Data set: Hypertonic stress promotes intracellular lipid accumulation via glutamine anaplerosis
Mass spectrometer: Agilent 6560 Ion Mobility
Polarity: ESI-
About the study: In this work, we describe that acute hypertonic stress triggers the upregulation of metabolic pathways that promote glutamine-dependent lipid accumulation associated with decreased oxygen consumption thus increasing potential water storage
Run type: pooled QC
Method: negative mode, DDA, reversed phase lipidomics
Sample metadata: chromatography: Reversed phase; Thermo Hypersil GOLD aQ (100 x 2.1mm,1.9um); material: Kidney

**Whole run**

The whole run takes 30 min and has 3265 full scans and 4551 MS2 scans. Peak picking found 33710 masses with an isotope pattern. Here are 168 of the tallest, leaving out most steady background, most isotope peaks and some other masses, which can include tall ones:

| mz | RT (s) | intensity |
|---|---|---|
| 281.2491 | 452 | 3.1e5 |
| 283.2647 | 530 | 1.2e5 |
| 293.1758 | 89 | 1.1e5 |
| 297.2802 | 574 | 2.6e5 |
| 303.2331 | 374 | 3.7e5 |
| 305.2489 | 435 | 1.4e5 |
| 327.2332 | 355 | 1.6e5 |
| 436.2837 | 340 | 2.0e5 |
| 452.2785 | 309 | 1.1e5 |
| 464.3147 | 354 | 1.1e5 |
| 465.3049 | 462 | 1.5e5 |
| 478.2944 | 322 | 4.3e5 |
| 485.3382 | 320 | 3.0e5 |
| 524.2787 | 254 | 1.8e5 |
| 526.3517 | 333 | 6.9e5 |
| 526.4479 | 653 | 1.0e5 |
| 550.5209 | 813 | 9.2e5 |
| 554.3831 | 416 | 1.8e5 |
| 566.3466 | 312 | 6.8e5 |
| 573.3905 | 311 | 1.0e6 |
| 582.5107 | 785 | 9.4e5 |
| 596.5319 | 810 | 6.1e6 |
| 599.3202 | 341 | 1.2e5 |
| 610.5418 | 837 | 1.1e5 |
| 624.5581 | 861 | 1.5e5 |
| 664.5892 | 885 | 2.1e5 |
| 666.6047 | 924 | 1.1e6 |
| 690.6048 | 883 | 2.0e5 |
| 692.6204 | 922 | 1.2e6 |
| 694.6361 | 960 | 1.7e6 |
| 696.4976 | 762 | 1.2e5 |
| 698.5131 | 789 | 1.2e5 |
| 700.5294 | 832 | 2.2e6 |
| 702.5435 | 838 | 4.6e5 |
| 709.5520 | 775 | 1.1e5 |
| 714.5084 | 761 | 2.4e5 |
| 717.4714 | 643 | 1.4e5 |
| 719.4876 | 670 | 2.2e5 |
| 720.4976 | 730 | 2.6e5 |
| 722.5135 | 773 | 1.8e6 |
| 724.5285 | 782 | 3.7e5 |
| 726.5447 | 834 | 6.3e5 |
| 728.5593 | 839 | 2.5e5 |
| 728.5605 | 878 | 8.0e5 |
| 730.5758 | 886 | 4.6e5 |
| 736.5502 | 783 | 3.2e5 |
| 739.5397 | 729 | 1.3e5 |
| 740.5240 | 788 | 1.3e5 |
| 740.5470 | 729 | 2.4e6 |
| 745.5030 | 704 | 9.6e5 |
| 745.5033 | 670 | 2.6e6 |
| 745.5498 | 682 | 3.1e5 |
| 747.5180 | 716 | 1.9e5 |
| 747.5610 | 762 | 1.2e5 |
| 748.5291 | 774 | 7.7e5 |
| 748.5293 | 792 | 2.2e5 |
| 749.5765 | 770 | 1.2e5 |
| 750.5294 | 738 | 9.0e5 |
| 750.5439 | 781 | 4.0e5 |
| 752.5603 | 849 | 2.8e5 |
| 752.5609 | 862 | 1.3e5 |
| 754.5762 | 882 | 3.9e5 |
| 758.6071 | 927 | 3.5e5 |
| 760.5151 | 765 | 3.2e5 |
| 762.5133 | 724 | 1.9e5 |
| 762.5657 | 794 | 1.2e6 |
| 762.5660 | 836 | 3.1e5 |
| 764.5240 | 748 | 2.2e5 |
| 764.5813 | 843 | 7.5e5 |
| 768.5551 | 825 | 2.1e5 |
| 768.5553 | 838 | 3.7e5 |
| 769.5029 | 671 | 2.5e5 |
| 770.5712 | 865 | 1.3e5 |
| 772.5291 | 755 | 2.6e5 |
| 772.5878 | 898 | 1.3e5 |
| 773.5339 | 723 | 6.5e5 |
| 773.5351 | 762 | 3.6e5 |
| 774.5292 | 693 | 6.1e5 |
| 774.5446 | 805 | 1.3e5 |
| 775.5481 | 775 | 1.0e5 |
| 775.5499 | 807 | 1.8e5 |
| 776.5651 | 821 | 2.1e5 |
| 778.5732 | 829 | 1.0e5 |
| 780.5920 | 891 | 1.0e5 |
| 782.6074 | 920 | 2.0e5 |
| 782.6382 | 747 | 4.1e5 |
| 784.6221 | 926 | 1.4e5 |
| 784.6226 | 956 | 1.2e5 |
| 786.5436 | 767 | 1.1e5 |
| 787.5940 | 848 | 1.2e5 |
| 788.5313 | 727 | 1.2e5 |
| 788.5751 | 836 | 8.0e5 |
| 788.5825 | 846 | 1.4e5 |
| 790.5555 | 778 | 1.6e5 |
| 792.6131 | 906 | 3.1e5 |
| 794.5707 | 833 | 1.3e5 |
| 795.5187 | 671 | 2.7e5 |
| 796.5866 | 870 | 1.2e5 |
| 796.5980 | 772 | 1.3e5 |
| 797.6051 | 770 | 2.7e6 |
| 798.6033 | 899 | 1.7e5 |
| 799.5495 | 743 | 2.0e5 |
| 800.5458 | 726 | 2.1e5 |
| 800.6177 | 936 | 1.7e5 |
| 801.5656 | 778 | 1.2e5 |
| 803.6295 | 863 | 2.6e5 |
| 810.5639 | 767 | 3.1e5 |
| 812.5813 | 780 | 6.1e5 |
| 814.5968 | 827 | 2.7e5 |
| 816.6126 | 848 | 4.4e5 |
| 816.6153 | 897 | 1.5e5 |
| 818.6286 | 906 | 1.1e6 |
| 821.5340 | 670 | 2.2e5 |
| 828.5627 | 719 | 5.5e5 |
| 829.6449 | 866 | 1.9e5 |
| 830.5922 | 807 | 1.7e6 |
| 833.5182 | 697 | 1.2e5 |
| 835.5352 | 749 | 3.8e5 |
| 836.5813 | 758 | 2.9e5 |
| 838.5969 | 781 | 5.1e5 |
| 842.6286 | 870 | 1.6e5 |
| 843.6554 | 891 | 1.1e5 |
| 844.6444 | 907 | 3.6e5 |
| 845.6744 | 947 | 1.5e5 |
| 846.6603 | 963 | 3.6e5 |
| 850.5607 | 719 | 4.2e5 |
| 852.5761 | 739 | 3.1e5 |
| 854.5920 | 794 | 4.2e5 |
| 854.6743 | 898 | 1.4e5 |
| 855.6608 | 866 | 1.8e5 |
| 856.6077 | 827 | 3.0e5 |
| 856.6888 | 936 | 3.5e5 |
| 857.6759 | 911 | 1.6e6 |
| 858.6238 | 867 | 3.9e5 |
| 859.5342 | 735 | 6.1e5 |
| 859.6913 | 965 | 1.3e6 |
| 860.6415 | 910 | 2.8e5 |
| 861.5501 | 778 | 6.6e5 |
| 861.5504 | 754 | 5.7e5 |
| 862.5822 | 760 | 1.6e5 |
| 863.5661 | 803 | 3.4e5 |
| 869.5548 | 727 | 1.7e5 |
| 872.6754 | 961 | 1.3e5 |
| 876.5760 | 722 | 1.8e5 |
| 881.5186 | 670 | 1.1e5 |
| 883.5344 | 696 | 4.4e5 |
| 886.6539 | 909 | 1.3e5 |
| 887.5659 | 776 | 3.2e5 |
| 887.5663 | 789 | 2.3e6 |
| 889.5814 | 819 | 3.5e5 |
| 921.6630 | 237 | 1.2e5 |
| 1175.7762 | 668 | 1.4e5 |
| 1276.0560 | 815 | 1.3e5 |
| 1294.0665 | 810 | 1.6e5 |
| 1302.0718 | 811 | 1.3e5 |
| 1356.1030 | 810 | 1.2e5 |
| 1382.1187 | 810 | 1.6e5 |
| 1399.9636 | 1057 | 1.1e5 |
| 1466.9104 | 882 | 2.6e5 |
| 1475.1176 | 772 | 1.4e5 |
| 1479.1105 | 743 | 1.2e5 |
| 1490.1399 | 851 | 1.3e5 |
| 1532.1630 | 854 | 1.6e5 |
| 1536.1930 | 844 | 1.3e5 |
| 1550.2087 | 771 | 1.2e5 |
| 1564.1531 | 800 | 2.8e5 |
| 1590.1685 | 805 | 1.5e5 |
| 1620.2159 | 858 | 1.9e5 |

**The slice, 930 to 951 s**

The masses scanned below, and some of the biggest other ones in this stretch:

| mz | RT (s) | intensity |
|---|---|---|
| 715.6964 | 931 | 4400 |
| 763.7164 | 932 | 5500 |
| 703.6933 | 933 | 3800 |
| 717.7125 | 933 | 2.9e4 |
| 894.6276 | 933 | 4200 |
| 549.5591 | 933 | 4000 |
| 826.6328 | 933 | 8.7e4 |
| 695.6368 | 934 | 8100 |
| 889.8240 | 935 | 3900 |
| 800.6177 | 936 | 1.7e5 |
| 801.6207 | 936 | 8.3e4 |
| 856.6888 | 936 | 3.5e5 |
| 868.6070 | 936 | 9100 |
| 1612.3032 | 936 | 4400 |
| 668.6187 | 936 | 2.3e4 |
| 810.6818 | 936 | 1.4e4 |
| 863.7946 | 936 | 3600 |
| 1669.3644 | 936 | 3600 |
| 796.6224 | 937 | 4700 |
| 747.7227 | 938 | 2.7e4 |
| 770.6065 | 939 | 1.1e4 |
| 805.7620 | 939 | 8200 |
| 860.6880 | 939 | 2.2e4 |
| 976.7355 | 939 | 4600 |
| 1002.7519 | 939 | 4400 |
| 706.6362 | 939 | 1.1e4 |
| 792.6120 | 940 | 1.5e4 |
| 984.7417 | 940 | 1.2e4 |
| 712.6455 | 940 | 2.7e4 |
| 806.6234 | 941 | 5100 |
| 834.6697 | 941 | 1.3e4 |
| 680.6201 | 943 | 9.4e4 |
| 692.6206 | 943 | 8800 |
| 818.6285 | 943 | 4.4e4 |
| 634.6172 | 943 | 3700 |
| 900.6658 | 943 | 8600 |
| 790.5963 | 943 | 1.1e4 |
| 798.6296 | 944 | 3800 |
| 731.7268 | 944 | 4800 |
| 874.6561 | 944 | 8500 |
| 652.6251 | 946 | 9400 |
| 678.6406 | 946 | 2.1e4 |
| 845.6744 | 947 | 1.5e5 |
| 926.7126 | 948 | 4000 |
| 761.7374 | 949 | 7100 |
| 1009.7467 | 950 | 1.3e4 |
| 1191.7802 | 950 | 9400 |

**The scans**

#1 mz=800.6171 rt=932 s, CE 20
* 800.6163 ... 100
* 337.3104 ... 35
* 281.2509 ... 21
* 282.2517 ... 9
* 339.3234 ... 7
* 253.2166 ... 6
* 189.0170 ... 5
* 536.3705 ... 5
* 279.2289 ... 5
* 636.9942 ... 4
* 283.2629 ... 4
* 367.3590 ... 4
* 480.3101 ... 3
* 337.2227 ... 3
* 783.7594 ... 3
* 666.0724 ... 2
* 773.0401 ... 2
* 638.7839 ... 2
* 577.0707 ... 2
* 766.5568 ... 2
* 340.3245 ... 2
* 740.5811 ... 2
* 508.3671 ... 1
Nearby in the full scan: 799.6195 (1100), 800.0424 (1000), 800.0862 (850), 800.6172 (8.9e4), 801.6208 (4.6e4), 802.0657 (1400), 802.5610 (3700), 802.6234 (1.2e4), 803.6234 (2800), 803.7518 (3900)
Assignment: Likely the lipid PE 40:1 (C45H88NO8P, [M-H]-). Estimated probability 0.76.
Fragment ions: 189.0170 C3H10O7P-; 253.2166 C16H29O2-; 283.2629 C18H35O2-; 337.3104 C22H41O2-; 536.3705 C27H55NO7P-; 800.6163 C45H87NO8P- precursor

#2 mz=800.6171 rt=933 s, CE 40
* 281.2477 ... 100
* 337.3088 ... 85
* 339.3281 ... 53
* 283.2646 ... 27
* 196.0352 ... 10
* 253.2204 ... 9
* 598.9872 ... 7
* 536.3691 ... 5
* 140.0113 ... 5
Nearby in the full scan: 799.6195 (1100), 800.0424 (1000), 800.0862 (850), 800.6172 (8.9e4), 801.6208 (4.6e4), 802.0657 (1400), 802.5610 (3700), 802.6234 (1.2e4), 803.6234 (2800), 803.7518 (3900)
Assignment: PE 18:0_22:1, C45H88NO8P, [M-H]-; phosphatidylethanolamine by its class-specific fragments.
Fragment ions: 140.0113 C2H7NO4P-; 281.2477 C18H33O2-; 536.3691 C27H55NO7P-

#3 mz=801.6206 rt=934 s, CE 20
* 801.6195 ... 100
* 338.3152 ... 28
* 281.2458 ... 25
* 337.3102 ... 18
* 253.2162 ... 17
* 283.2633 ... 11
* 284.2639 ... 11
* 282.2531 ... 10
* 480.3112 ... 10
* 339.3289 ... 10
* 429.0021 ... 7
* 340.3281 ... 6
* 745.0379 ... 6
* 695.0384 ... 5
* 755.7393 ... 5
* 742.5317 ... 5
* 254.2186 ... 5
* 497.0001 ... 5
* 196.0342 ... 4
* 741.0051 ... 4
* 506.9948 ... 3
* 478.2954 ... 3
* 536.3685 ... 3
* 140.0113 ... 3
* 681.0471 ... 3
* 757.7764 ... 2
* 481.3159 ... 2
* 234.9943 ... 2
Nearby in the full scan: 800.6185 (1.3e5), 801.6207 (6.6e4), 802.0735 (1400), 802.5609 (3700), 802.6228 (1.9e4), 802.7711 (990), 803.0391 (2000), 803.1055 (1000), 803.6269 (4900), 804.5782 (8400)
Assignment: Composition C45H87NO8P-; not identified further. The selected precursor is its M+1 isotope peak.

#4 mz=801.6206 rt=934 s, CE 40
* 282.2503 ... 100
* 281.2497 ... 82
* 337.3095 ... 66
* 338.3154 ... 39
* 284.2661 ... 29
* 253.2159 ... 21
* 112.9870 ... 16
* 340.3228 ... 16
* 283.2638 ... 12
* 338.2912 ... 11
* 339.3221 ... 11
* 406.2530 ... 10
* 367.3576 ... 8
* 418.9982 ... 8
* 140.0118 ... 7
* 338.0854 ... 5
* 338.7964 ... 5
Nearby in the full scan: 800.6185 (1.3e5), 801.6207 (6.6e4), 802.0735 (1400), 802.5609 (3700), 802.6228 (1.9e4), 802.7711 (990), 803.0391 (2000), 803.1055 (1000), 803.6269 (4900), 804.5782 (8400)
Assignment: Composition C45H87NO8P-; not identified further. The selected precursor is its M+1 isotope peak.

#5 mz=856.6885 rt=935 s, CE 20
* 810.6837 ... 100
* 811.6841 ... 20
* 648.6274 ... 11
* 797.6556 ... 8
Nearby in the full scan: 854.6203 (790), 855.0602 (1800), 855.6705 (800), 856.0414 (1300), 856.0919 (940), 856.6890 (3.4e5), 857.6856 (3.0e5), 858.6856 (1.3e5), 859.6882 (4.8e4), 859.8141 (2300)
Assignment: Composition C49H94NO10-; not identified further.

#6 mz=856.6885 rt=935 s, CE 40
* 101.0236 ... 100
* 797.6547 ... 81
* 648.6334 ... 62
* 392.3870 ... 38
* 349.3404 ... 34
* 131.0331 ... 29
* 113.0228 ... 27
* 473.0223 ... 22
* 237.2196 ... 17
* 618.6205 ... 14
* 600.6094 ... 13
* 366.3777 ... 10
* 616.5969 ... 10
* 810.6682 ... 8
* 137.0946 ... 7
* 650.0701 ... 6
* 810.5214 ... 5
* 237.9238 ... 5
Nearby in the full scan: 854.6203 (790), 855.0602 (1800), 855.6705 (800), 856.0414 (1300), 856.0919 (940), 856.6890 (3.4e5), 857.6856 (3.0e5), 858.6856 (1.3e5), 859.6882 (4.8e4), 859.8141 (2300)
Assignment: Composition C49H94NO10-; not identified further. A better scan would help confirm this.

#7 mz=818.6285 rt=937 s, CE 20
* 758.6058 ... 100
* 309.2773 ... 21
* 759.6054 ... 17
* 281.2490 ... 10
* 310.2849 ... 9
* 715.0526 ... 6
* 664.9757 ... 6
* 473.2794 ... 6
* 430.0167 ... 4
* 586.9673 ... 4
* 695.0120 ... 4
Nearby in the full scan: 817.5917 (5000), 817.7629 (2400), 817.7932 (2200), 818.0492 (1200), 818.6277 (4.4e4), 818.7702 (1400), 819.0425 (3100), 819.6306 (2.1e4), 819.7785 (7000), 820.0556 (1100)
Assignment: Tentatively the lipid PC O-36:1 (C44H88NO7P, [M+HCOO]-). A better scan would help confirm this. Estimated probability 0.69.
Fragment ions: 758.6058 C43H85NO7P- (loss of C2H4O2)

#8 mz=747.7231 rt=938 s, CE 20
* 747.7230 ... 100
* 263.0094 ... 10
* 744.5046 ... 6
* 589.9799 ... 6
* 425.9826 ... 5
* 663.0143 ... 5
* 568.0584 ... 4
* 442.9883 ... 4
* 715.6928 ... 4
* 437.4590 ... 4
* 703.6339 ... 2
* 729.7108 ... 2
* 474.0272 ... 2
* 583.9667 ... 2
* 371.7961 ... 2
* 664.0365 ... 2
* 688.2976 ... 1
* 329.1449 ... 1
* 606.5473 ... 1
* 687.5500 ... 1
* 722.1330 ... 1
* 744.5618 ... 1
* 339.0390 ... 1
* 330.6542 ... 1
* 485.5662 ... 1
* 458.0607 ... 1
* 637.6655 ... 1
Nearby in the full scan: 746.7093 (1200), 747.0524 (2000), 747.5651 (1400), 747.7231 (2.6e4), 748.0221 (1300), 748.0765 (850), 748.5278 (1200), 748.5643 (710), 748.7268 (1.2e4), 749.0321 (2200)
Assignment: Mass differences fit H2O to 729.7108, CH4O to 715.6928.

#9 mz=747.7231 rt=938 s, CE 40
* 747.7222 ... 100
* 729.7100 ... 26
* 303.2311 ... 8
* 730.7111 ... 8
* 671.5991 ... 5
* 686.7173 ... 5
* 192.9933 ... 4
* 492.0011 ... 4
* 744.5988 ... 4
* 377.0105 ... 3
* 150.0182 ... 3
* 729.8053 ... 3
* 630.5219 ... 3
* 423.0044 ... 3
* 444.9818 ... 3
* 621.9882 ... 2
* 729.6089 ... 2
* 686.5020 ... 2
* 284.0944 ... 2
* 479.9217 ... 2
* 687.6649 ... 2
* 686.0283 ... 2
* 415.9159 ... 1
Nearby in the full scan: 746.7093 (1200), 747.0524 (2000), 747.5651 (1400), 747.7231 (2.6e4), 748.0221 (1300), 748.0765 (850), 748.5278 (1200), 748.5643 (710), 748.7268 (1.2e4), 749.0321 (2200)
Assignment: Best ion formula, uncertain: C49H95O4-.

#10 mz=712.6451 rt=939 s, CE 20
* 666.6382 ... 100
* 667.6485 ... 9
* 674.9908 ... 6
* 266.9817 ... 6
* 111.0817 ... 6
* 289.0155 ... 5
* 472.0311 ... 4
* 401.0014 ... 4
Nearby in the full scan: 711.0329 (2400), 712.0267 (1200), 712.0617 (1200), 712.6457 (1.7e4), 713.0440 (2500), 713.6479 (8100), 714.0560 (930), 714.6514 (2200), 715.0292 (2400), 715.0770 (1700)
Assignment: Composition C43H86NO6-; not identified further. Estimated probability 0.95.
Fragment ions: 111.0817 C7H11O-; 666.6382 C42H84NO4- (loss of CH2O2)

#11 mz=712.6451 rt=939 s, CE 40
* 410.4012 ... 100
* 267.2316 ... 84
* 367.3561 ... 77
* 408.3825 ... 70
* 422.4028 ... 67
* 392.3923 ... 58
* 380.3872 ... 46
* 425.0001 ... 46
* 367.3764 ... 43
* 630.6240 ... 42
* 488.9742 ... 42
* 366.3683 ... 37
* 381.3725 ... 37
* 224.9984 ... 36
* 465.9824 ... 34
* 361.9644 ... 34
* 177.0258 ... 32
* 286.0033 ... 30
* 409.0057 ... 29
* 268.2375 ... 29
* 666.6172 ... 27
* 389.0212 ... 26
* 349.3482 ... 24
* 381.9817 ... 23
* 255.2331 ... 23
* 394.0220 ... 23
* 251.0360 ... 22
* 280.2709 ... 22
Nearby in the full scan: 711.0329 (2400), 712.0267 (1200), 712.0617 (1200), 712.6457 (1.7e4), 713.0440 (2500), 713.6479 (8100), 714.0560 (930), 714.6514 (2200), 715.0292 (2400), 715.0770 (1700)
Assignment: Composition C43H86NO6-; not identified further. A better scan would help confirm this.

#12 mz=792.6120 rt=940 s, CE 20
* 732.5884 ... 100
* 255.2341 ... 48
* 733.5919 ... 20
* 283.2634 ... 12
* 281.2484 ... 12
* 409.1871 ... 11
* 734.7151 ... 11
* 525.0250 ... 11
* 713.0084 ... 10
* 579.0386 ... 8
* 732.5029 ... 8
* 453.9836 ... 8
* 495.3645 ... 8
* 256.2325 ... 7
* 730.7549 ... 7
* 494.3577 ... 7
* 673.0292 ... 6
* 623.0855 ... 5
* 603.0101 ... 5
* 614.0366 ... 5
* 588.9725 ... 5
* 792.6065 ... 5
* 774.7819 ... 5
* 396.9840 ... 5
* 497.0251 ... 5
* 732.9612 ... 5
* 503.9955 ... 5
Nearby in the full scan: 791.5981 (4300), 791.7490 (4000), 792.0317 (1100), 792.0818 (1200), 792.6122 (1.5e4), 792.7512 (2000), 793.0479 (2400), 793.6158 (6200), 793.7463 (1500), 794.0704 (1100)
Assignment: Tentatively the lipid PE O-36:0 (C41H84NO7P, [M+CH3COO]-). Estimated probability 0.58.
Fragment ions: 281.2484 C18H33O2-; 283.2634 C18H35O2-; 732.5884 C41H83NO7P- (loss of C2H4O2); 792.6065 C43H87NO9P- precursor

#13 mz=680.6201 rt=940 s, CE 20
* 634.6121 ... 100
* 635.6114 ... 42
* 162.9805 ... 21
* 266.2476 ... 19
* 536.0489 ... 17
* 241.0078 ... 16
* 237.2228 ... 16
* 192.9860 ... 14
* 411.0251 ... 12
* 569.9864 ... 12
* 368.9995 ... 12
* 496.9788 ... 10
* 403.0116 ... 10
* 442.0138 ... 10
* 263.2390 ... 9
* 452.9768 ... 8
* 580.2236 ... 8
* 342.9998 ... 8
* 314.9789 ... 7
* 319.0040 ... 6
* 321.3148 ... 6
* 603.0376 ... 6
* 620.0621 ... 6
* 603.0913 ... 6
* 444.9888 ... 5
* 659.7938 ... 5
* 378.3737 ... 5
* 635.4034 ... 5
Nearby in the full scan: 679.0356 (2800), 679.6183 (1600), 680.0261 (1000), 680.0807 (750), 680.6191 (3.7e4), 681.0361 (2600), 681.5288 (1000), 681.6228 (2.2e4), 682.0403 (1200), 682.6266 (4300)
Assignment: Composition C42H82NO5-; not identified further. Much of the strong signal is not assigned to this ion.

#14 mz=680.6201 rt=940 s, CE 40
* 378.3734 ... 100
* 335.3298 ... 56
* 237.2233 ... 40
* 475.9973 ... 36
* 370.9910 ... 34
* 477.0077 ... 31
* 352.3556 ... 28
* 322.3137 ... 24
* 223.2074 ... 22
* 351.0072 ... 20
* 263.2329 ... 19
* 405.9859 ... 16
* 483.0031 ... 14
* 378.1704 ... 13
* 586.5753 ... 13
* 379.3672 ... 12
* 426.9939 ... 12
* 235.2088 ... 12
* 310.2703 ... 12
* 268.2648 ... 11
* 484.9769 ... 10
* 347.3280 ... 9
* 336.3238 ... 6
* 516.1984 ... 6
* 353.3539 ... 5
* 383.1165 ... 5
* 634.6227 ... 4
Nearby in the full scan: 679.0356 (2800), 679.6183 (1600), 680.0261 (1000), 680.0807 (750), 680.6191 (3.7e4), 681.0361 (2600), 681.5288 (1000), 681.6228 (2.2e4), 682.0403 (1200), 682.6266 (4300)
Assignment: Composition C42H82NO5-; not identified further.

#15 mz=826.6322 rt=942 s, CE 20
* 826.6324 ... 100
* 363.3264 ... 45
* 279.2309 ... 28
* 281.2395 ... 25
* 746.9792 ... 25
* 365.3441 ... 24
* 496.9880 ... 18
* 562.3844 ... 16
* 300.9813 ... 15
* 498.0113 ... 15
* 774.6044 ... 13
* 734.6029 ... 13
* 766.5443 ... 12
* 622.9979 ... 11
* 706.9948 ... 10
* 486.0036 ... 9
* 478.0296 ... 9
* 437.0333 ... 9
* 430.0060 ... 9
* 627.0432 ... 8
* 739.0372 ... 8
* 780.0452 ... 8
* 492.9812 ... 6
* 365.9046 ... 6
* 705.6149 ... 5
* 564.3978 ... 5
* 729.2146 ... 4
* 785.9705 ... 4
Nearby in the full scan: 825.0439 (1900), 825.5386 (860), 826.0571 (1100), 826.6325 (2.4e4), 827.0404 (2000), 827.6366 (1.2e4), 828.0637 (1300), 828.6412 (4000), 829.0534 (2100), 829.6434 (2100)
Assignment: Tentatively the lipid PE 42:2 (C47H90NO8P, [M-H]-).

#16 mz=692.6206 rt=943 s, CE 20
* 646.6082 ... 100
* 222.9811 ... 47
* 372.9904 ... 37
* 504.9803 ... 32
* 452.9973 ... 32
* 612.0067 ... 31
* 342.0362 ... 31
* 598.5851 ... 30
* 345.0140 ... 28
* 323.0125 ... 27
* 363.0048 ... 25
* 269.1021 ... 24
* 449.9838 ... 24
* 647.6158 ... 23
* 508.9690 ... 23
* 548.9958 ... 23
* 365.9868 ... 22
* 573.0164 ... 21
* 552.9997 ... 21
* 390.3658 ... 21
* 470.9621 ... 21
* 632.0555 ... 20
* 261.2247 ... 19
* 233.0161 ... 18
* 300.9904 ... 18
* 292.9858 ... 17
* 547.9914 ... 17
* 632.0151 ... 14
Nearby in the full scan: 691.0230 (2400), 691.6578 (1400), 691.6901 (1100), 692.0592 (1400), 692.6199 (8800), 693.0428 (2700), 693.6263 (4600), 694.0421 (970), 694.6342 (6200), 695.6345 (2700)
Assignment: Best ion formula, uncertain: C43H82NO5-. A better scan would help confirm this. Much of the strong signal is not assigned to this ion.

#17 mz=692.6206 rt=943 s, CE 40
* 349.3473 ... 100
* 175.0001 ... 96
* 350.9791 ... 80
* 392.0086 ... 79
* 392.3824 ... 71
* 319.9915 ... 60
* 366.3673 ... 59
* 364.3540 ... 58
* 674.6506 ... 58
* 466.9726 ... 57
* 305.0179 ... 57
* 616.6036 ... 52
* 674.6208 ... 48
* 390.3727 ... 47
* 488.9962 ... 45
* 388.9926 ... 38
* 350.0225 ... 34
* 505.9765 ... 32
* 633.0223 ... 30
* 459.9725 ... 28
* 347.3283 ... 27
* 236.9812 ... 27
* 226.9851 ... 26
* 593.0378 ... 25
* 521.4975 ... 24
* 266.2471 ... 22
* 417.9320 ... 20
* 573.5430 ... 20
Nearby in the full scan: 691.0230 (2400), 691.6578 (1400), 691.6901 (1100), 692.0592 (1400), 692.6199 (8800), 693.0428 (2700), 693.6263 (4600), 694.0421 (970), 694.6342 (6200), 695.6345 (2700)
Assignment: Best ion formula, uncertain: C43H82NO5-. Much of the strong signal is not assigned to this ion.

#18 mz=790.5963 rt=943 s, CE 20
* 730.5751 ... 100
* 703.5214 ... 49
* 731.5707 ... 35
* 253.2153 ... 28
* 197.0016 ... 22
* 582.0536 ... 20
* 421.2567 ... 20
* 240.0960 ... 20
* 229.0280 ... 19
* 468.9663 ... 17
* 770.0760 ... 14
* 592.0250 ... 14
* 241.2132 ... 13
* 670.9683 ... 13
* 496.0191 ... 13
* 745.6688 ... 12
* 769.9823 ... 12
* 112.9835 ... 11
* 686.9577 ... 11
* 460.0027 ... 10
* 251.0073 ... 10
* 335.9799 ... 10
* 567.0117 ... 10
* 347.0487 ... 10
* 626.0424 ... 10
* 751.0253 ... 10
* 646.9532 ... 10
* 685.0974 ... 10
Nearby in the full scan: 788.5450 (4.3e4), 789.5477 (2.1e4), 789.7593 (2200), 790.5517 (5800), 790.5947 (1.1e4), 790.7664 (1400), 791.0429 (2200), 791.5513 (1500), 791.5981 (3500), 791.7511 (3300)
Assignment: Composition C43H85NO9P-; not identified further. The spectrum may be mixed.

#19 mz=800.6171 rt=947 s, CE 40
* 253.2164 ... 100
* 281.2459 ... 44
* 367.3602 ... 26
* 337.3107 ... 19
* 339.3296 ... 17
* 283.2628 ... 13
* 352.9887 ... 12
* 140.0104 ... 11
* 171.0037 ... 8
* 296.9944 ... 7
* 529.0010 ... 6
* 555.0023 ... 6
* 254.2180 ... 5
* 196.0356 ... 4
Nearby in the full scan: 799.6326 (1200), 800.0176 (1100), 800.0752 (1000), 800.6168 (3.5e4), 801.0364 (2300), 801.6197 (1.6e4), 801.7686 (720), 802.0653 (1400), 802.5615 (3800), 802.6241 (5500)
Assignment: Best ion formula, uncertain: C45H87NO8P-. Another ion of the same compound would help confirm this. Estimated probability 0.71.
Fragment ions: 140.0104 C6H4O4-•; 253.2164 C16H29O2-; 283.2628 C18H35O2-; 337.3107 C22H41O2-

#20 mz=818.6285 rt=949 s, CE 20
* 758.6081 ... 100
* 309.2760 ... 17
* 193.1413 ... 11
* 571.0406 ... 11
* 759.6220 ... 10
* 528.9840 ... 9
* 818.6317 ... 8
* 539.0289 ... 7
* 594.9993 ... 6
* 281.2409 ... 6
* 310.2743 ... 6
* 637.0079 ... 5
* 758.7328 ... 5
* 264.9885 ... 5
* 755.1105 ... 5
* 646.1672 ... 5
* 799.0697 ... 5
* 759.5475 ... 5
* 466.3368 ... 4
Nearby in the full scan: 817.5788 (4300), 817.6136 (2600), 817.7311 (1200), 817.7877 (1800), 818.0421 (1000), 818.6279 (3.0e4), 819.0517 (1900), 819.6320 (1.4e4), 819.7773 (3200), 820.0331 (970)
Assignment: Composition C45H89NO9P-; not identified further.

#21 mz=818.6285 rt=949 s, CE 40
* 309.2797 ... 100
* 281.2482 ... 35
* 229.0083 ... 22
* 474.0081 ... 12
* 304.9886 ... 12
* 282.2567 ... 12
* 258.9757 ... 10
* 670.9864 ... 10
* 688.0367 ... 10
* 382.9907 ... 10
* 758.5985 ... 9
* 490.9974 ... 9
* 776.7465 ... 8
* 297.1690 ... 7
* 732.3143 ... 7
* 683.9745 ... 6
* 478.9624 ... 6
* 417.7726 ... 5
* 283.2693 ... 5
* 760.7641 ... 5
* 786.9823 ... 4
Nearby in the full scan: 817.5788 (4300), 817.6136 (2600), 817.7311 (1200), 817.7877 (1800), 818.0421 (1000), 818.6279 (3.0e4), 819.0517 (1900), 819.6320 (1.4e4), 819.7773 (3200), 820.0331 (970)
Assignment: Best ion formula, uncertain: C45H89NO9P-. Estimated probability 0.83. Class: Glycerophospholipids.
Fragment ions: 281.2482 C18H33O2-; 297.1690 C16H25O5-; 309.2797 C20H37O2-

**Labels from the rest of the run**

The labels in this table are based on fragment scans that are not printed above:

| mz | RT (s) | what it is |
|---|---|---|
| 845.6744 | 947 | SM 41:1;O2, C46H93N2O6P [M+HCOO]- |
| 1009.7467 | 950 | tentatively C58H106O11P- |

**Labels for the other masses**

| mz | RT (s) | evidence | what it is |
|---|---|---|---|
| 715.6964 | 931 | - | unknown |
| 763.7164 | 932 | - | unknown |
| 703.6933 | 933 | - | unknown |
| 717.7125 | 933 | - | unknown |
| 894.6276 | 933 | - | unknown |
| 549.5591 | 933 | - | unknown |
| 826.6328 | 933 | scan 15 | tentatively PE 42:2, C47H90NO8P [M-H]- |
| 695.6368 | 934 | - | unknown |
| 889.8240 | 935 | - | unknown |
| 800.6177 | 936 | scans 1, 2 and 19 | likely PE 40:1, C45H88NO8P [M-H]- |
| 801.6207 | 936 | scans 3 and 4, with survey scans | probably an isotope peak of 800.6177 |
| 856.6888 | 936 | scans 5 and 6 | probably C49H94NO10- |
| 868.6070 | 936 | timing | probably [M-H+HCOONa]- of the molecule that gives 800.6177 (likely PE 40:1) |
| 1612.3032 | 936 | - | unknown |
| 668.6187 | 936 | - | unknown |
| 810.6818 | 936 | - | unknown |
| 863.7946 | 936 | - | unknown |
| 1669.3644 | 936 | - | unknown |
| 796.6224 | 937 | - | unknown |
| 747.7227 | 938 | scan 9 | tentatively C49H95O4- |
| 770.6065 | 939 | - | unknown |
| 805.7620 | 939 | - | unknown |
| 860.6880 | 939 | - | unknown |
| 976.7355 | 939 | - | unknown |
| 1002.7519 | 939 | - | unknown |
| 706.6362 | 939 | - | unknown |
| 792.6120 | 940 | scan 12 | tentatively PE O-36:0, C41H84NO7P [M+CH3COO]- |
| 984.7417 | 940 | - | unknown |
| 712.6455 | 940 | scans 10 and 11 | C43H86NO6- |
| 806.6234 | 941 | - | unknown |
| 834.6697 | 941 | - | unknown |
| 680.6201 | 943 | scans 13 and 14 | probably C42H82NO5- (the spectrum may be mixed) |
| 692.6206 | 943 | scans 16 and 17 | tentatively C43H82NO5- (the spectrum may be mixed) |
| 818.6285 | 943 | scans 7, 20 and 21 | tentatively PC O-36:1, C44H88NO7P [M+HCOO]- |
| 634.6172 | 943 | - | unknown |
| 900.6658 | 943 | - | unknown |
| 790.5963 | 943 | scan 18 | probably C43H85NO9P- (the spectrum may be mixed) |
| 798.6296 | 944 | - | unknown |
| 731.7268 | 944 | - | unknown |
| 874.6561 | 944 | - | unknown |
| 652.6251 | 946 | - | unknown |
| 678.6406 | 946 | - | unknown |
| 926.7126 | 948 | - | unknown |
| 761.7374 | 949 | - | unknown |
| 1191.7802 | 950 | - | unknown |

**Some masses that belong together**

- At 936 s, 2 masses probably come from one molecule, likely PE 40:1 (C45H88NO8P): 800.6177 [M-H]- and 868.6070 [M-H+HCOONa]-.